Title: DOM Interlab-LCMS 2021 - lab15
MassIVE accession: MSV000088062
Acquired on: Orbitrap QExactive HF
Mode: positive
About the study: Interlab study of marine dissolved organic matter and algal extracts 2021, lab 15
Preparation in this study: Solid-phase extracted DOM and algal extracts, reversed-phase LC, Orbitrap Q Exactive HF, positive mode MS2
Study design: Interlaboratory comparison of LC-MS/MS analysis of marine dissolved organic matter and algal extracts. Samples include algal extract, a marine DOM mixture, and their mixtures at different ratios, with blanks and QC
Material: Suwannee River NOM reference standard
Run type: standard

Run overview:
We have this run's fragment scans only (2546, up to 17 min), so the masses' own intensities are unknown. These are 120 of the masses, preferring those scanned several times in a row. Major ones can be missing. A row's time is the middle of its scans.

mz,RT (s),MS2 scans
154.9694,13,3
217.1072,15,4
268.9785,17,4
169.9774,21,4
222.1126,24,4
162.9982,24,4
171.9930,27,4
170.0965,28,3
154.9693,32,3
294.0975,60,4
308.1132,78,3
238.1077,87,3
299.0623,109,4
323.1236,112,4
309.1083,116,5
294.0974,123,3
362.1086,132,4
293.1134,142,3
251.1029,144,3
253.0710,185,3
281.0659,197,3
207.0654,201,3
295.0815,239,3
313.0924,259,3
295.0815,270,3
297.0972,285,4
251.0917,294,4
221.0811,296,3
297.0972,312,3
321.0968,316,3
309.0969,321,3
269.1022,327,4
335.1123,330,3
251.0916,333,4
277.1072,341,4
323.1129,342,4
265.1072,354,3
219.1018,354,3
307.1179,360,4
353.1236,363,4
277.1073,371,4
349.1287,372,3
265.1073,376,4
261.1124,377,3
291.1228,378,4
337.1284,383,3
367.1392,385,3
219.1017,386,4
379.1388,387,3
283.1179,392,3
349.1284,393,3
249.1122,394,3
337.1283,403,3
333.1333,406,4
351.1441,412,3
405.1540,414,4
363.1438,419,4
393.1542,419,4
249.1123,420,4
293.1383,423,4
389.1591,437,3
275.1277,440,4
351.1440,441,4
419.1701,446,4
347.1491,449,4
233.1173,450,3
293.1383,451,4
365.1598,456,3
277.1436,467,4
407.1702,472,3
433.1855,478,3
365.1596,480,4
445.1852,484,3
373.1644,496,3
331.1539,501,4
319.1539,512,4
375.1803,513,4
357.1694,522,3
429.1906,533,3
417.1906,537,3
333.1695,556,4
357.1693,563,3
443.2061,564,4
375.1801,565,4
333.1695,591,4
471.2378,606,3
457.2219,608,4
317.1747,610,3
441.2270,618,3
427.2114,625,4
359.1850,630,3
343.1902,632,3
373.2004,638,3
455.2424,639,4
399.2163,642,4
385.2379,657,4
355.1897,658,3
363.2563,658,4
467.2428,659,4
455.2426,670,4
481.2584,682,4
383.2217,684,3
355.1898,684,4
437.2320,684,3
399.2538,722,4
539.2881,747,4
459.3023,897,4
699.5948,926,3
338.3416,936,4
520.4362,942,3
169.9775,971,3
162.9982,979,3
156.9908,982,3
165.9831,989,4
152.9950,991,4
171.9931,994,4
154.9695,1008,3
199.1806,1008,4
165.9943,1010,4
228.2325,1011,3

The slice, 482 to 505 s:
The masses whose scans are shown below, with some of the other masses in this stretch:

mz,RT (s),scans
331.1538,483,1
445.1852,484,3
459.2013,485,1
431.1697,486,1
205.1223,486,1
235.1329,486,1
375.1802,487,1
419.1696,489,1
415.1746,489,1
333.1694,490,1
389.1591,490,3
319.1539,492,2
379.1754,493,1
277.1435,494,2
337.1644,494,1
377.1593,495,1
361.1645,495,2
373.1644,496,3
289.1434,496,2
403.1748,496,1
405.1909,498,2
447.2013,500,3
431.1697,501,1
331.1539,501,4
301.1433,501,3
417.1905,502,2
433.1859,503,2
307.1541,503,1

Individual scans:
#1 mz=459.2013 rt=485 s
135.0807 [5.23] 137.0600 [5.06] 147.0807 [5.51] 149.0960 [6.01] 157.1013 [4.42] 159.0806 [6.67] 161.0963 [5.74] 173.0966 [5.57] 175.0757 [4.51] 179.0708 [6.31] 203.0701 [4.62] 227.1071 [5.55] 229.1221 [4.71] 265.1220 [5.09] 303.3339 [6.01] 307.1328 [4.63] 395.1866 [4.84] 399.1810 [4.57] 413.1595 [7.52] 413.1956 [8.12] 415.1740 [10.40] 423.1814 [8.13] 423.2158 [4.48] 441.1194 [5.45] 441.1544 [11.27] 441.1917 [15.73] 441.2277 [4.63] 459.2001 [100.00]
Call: Precursor loses H2O to 441.1917, 2 H2O to 423.1814, C2H4O2 to 399.1810, CH2O2 + H2O to 395.1866. Small ions: 157.1013 C12H13+, 135.0807 C9H11O+. No confident formula. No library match.

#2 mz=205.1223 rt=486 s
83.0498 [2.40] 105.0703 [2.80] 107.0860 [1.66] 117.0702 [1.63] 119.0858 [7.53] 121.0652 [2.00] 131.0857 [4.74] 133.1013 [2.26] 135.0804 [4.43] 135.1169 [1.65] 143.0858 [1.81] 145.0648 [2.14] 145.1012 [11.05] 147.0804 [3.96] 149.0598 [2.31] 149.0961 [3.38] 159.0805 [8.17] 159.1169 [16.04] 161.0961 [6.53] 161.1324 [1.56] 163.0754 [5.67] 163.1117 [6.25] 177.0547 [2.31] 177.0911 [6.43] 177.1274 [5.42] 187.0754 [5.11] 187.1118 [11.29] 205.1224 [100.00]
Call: Composition C13H17O2+; not identified further.
Peak assignments:
  m/z 83.0498 C5H7O+
  m/z 105.0703 C8H9+
  m/z 107.0860 C8H11+ loss of C5H6O2
  m/z 117.0702 C9H9+ loss of C4H8O2
  m/z 119.0858 C9H11+ loss of C4H6O2
  m/z 121.0652 C8H9O+ loss of C5H8O
  m/z 131.0857 C10H11+ loss of C3H6O2
  m/z 133.1013 C10H13+ loss of C3H4O2
  m/z 135.0804 C9H11O+ loss of C4H6O
  m/z 135.1169 C10H15+ loss of C3H2O2
  m/z 143.0858 C11H11+ loss of C2H6O2
  m/z 145.0648 C10H9O+ loss of C3H8O
  m/z 145.1012 C11H13+ loss of C2H4O2
  m/z 147.0804 C10H11O+ loss of C3H6O
  m/z 149.0598 C9H9O2+ loss of C4H8
  m/z 149.0961 C10H13O+ loss of C3H4O
  m/z 159.0805 C11H11O+ loss of C2H6O
  m/z 159.1169 C12H15+ loss of CH2O2
  m/z 161.0961 C11H13O+ loss of C2H4O
  m/z 161.1324 C12H17+ loss of CO2
  m/z 163.0754 C10H11O2+ loss of C3H6
  m/z 163.1117 C11H15O+ loss of C2H2O
  m/z 177.0911 C11H13O2+ loss of C2H4
  m/z 177.1274 C12H17O+ loss of CO
  m/z 187.1118 C13H15O+ loss of H2O
  m/z 205.1224 C13H17O2+ (precursor)

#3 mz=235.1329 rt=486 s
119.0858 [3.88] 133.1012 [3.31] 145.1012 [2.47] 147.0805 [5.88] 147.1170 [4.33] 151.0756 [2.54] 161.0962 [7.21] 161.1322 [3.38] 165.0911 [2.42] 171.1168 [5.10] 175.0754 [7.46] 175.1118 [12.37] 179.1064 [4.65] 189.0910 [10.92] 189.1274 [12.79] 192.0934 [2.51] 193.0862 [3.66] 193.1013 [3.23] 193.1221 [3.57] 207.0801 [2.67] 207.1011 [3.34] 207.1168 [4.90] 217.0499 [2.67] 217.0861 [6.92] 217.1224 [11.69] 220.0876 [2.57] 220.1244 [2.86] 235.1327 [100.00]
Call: Composition C14H19O3+; not identified further.
Peak assignments:
  m/z 119.0858 C9H11+
  m/z 133.1012 C10H13+
  m/z 145.1012 C11H13+ loss of C3H6O3
  m/z 147.0805 C10H11O+ loss of C4H8O2
  m/z 147.1170 C11H15+ loss of C3H4O3
  m/z 151.0756 C9H11O2+ loss of C5H8O
  m/z 161.0962 C11H13O+ loss of C3H6O2
  m/z 161.1322 C12H17+ loss of C2H2O3
  m/z 165.0911 C10H13O2+ loss of C4H6O
  m/z 171.1168 C13H15+ loss of CH2O2 + H2O
  m/z 175.0754 C11H11O2+ loss of C3H8O
  m/z 175.1118 C12H15O+ loss of C2H4O2
  m/z 189.0910 C12H13O2+ loss of C2H6O
  m/z 189.1274 C13H17O+ loss of CH2O2
  m/z 193.0862 C11H13O3+ loss of C3H6
  m/z 217.1224 C14H17O2+ loss of H2O
  m/z 235.1327 C14H19O3+ (precursor)

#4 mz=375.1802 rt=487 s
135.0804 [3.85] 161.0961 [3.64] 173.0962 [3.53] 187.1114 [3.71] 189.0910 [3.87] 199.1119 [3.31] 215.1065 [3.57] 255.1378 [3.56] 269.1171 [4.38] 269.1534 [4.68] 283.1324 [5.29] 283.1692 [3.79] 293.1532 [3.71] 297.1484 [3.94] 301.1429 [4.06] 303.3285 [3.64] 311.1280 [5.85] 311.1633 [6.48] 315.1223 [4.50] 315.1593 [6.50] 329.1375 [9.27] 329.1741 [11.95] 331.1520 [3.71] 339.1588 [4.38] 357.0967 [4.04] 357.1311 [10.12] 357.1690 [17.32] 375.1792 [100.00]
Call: Precursor loses C2H4O2 to 315.1593. No confident formula. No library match.

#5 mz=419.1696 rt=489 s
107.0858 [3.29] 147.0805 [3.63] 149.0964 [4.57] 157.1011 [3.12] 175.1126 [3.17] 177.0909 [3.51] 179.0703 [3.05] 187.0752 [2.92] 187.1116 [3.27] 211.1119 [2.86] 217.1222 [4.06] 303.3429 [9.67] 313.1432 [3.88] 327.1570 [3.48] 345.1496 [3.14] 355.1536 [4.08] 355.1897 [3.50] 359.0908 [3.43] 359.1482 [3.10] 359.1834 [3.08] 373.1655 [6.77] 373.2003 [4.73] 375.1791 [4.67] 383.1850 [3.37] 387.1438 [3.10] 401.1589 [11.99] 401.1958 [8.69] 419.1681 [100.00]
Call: Precursor loses CH2O2 to 373.1655. Small ions: 149.0964 C10H13O+, 107.0858 C8H11+. No confident formula. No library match.

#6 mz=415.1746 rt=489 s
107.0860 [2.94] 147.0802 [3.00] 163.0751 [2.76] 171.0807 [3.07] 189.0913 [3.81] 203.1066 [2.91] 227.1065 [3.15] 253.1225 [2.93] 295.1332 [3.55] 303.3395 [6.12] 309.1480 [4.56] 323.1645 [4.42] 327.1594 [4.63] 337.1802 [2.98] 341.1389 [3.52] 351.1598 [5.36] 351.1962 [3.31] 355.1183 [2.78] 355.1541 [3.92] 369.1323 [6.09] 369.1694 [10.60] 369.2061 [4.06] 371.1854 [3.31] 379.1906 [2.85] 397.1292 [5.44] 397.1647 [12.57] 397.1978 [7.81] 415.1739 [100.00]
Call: Precursor loses H2O to 397.1647, CO2 to 371.1854, C2H4O2 to 355.1541, CH2O2 + H2O to 351.1598. Small ions: 107.0860 C8H11+. No confident formula. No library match.

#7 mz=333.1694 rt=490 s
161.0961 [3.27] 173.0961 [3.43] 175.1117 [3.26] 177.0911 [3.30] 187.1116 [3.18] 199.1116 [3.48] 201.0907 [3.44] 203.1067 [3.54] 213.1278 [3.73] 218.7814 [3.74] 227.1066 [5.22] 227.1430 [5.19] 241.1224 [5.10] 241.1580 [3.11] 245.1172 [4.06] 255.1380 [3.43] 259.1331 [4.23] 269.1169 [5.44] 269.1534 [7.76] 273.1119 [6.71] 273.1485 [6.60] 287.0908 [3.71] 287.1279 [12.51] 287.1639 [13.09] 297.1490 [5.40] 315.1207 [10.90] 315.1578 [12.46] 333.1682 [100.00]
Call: Precursor loses 2 H2O to 297.1490, C2H6O to 287.1279, C2H4O2 to 273.1485, CH2O2 + H2O to 269.1534. No confident formula. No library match.

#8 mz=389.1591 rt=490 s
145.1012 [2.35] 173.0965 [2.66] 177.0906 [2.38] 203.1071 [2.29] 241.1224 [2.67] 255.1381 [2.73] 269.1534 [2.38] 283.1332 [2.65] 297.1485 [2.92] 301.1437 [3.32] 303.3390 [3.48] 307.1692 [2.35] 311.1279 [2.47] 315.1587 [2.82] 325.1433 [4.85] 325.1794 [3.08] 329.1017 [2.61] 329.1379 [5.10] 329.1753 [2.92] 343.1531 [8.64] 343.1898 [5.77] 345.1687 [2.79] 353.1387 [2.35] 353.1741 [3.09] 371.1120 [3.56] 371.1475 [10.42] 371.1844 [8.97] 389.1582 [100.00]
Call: Precursor loses 2 H2O to 353.1387, CH2O2 + H2O to 325.1433. Small ions: 145.1012 C11H13+. No confident formula. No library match.

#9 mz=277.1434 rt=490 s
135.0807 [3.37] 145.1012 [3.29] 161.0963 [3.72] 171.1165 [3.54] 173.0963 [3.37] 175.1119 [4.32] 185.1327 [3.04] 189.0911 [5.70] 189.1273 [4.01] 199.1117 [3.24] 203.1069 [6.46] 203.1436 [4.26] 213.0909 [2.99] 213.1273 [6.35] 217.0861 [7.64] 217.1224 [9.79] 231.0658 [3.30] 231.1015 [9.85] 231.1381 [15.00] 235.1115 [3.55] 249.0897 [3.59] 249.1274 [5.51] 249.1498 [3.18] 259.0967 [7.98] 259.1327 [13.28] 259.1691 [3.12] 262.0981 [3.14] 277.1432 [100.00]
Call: Composition C16H21O4+; not identified further.
Peak assignments:
  m/z 135.0807 C9H11O+
  m/z 145.1012 C11H13+
  m/z 161.0963 C11H13O+
  m/z 173.0963 C12H13O+
  m/z 175.1119 C12H15O+
  m/z 185.1327 C14H17+ loss of C2H4O4
  m/z 189.0911 C12H13O2+ loss of C4H8O2
  m/z 189.1273 C13H17O+ loss of C3H4O3
  m/z 199.1117 C14H15O+ loss of C2H6O3
  m/z 203.1069 C13H15O2+ loss of C3H6O2
  m/z 203.1436 C14H19O+ loss of C2H2O3
  m/z 217.0861 C13H13O3+ loss of C3H8O
  m/z 217.1224 C14H17O2+ loss of C2H4O2
  m/z 231.1381 C15H19O2+ loss of CH2O2
  m/z 249.1498 C15H21O3+ loss of CO
  m/z 277.1432 C16H21O4+ (precursor)

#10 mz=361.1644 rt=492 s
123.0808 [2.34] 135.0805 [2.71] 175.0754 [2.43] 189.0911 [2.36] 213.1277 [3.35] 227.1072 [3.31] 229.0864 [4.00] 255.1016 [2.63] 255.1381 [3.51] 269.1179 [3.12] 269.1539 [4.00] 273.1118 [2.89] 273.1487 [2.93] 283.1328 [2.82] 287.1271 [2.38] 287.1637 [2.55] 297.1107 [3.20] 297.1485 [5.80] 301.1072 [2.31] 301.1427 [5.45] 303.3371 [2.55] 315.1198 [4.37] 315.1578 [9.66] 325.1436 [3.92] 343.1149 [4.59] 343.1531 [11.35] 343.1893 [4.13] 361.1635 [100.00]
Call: Precursor loses 2 H2O to 325.1436, CH2O2 + H2O to 297.1485. Small ions: 123.0808 C8H11O+. No confident formula. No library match.

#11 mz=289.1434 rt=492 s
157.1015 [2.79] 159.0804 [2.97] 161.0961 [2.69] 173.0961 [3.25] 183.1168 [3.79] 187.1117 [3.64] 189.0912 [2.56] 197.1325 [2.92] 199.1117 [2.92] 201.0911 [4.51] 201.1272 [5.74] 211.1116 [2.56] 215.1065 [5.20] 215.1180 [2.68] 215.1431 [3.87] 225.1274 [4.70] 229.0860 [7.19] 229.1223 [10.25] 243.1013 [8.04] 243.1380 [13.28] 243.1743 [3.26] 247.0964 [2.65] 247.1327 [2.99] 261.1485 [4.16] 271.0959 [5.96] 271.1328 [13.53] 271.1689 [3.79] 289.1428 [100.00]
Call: Precursor loses H2O to 271.1328, CH2O2 to 243.1380, C2H4O2 to 229.1223, CH2O2 + H2O to 225.1274. Small ions: 157.1015 C12H13+. No confident formula. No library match.

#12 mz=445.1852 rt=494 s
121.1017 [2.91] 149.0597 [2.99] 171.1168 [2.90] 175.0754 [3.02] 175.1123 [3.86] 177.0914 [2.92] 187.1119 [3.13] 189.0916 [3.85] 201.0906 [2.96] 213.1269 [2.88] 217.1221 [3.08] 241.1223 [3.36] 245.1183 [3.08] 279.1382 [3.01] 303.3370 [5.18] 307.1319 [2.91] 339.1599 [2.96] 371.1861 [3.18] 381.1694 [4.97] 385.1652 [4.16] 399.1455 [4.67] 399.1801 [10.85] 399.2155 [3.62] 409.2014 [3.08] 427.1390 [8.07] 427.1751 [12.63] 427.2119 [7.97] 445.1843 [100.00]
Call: Precursor loses C2H6O to 399.1455, C2H4O2 to 385.1652, C2H2O3 to 371.1861. Small ions: 121.1017 C9H13+. No confident formula. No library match.

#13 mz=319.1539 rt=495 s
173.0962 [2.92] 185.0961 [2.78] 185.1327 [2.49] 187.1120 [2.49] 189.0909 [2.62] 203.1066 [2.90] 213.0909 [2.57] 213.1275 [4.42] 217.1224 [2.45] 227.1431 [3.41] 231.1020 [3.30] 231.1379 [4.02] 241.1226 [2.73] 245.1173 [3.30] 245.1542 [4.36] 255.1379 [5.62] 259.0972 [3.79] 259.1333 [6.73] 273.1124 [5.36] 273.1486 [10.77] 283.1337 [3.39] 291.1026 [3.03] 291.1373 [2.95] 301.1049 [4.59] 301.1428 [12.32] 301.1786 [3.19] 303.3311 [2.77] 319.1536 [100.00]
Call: Likely formula C18H22O5 ([M+H]+, ion C18H23O5+).
Peak assignments:
  m/z 173.0962 C12H13O+
  m/z 185.0961 C13H13O+
  m/z 185.1327 C14H17+
  m/z 187.1120 C13H15O+
  m/z 189.0909 C12H13O2+
  m/z 203.1066 C13H15O2+
  m/z 213.1275 C15H17O+
  m/z 217.1224 C14H17O2+
  m/z 227.1431 C16H19O+ loss of C2H4O4
  m/z 231.1020 C14H15O3+ loss of C4H8O2
  m/z 241.1226 C16H17O2+ loss of C2H6O3
  m/z 245.1173 C15H17O3+ loss of C3H6O2
  m/z 245.1542 C16H21O2+ loss of C2H2O3
  m/z 259.0972 C15H15O4+ loss of C3H8O
  m/z 259.1333 C16H19O3+ loss of C2H4O2
  m/z 273.1124 C16H17O4+ loss of C2H6O
  m/z 283.1337 C18H19O3+ loss of 2 H2O
  m/z 319.1536 C18H23O5+ (precursor)

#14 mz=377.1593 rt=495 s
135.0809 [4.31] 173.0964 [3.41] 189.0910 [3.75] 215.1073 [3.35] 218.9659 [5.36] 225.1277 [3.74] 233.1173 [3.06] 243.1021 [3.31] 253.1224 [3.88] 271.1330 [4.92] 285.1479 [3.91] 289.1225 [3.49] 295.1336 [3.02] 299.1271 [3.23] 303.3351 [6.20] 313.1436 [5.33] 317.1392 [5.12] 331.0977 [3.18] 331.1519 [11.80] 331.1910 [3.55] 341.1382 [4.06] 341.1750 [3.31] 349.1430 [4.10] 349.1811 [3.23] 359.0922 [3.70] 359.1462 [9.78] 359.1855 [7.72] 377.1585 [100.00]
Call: Precursor loses C2H4O2 to 317.1392, CH2O2 + H2O to 313.1436, C6H10O5 to 215.1073. Small ions: 135.0809 C9H11O+. No confident formula. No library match.

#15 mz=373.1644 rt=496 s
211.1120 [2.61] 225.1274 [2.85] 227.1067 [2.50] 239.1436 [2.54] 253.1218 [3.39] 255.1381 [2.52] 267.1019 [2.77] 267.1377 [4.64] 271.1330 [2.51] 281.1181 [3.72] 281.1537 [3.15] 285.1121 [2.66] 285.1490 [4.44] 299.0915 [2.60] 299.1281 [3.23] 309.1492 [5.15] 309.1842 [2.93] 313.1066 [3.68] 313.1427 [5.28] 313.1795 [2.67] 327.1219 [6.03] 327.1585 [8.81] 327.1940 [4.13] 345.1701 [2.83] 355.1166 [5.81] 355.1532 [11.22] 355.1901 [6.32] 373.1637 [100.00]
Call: Precursor loses CO to 345.1701, CH2O2 + H2O to 309.1492, C6H10O4 to 227.1067, C6H10O5 to 211.1120. No confident formula. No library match.

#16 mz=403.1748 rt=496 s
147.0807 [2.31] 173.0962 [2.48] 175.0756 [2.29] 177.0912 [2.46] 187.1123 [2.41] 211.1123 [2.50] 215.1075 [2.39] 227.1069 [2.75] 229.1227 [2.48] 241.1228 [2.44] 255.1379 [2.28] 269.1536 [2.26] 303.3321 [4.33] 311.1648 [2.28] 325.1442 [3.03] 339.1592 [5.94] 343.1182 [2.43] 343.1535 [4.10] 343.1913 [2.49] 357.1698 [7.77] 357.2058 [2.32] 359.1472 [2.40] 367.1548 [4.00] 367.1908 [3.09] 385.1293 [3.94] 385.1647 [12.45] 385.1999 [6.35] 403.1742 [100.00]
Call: Precursor loses H2O to 385.1647, 2 H2O to 367.1548, CH2O2 to 357.1698, CH2O2 + H2O to 339.1592. No confident formula. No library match.

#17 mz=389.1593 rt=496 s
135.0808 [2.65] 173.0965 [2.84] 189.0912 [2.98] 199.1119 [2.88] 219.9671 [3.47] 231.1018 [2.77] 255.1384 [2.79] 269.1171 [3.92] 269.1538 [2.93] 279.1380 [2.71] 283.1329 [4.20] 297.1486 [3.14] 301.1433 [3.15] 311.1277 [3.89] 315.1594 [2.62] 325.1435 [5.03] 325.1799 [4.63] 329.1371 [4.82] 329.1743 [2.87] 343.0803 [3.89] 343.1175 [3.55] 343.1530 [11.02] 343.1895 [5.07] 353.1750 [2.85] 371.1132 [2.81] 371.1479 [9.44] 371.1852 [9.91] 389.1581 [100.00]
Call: Precursor loses CH2O2 + H2O to 325.1435, C2H2O3 to 315.1594. Small ions: 135.0808 C9H11O+. No confident formula. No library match.

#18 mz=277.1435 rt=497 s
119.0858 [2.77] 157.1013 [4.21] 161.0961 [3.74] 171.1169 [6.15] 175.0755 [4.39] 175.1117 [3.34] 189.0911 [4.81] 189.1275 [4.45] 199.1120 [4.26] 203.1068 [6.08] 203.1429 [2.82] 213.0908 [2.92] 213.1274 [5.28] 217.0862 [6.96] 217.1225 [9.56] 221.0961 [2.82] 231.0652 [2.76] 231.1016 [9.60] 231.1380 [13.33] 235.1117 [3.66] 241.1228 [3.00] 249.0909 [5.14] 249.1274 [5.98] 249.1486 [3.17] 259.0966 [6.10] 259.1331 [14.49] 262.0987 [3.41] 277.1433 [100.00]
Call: Composition C16H21O4+; not identified further.
Peak assignments:
  m/z 119.0858 C9H11+
  m/z 157.1013 C12H13+
  m/z 161.0961 C11H13O+
  m/z 171.1169 C13H15+
  m/z 175.0755 C11H11O2+
  m/z 175.1117 C12H15O+
  m/z 189.0911 C12H13O2+ loss of C4H8O2
  m/z 189.1275 C13H17O+ loss of C3H4O3
  m/z 199.1120 C14H15O+ loss of C2H6O3
  m/z 203.1068 C13H15O2+ loss of C3H6O2
  m/z 203.1429 C14H19O+ loss of C2H2O3
  m/z 213.1274 C15H17O+ loss of CH2O2 + H2O
  m/z 217.0862 C13H13O3+ loss of C3H8O
  m/z 217.1225 C14H17O2+ loss of C2H4O2
  m/z 231.1016 C14H15O3+ loss of C2H6O
  m/z 231.1380 C15H19O2+ loss of CH2O2
  m/z 241.1228 C16H17O2+ loss of 2 H2O
  m/z 249.1486 C15H21O3+ loss of CO
  m/z 259.1331 C16H19O3+ loss of H2O
  m/z 277.1433 C16H21O4+ (precursor)

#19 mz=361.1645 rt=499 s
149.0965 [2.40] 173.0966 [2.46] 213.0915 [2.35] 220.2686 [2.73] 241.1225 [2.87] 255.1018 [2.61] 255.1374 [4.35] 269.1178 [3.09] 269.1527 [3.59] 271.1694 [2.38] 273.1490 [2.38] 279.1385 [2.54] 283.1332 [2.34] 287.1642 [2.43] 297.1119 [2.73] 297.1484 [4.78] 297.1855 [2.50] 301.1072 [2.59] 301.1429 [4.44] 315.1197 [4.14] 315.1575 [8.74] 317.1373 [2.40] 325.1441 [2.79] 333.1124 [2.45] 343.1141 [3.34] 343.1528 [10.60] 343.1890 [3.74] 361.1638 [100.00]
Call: Precursor loses 2 H2O to 325.1441. Small ions: 149.0965 C10H13O+. No confident formula. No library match.

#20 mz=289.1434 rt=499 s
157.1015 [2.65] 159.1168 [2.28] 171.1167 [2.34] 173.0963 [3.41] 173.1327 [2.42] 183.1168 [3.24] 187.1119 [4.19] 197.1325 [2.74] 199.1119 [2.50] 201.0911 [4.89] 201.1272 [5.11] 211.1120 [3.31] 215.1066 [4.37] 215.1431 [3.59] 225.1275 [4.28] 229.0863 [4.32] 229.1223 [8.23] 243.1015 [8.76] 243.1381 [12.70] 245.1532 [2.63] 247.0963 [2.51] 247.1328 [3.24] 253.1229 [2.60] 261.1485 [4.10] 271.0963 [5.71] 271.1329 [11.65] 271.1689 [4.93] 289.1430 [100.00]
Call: Composition C17H21O4+; not identified further.
Peak assignments:
  m/z 157.1015 C12H13+
  m/z 159.1168 C12H15+
  m/z 171.1167 C13H15+
  m/z 173.0963 C12H13O+
  m/z 173.1327 C13H17+
  m/z 183.1168 C14H15+
  m/z 187.1119 C13H15O+
  m/z 197.1325 C15H17+ loss of C2H4O4
  m/z 199.1119 C14H15O+ loss of C3H6O3
  m/z 201.0911 C13H13O2+ loss of C4H8O2
  m/z 211.1120 C15H15O+ loss of C2H6O3
  m/z 215.1066 C14H15O2+ loss of C3H6O2
  m/z 215.1431 C15H19O+ loss of C2H2O3
  m/z 225.1275 C16H17O+ loss of CH2O2 + H2O
  m/z 229.0863 C14H13O3+ loss of C3H8O
  m/z 243.1381 C16H19O2+ loss of CH2O2
  m/z 253.1229 C17H17O2+ loss of 2 H2O
  m/z 289.1430 C17H21O4+ (precursor)

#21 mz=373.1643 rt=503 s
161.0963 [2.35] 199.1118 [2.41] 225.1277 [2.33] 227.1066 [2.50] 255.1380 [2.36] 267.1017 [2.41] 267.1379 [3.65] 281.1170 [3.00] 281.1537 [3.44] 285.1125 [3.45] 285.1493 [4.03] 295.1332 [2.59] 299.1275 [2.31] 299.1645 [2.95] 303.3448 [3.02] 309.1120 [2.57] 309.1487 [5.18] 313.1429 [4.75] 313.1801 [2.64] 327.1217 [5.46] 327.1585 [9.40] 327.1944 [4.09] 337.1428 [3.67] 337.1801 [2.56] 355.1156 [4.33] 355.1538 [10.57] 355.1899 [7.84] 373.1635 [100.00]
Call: Precursor loses CH2O2 + H2O to 309.1487, C2H2O3 to 299.1645, C6H10O4 to 227.1066. No confident formula. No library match.

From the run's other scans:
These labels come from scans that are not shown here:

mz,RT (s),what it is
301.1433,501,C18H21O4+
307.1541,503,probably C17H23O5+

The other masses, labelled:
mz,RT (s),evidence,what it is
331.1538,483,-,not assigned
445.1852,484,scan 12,not assigned
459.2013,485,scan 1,not assigned
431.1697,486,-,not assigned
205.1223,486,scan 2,C13H17O2+
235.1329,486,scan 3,C14H19O3+
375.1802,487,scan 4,not assigned
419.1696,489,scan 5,not assigned
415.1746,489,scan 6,not assigned
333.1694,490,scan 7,not assigned
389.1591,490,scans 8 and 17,not assigned
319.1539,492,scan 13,probably C18H22O5 [M+H]+
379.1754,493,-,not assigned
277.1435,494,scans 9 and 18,C16H21O4+
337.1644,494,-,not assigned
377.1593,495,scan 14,not assigned
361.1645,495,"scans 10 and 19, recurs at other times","not assigned (perhaps background, or a peak's tail)"
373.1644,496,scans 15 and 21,not assigned
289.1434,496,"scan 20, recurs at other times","C17H21O4+ (perhaps background, or a peak's tail)"
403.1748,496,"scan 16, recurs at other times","not assigned (perhaps background, or a peak's tail)"
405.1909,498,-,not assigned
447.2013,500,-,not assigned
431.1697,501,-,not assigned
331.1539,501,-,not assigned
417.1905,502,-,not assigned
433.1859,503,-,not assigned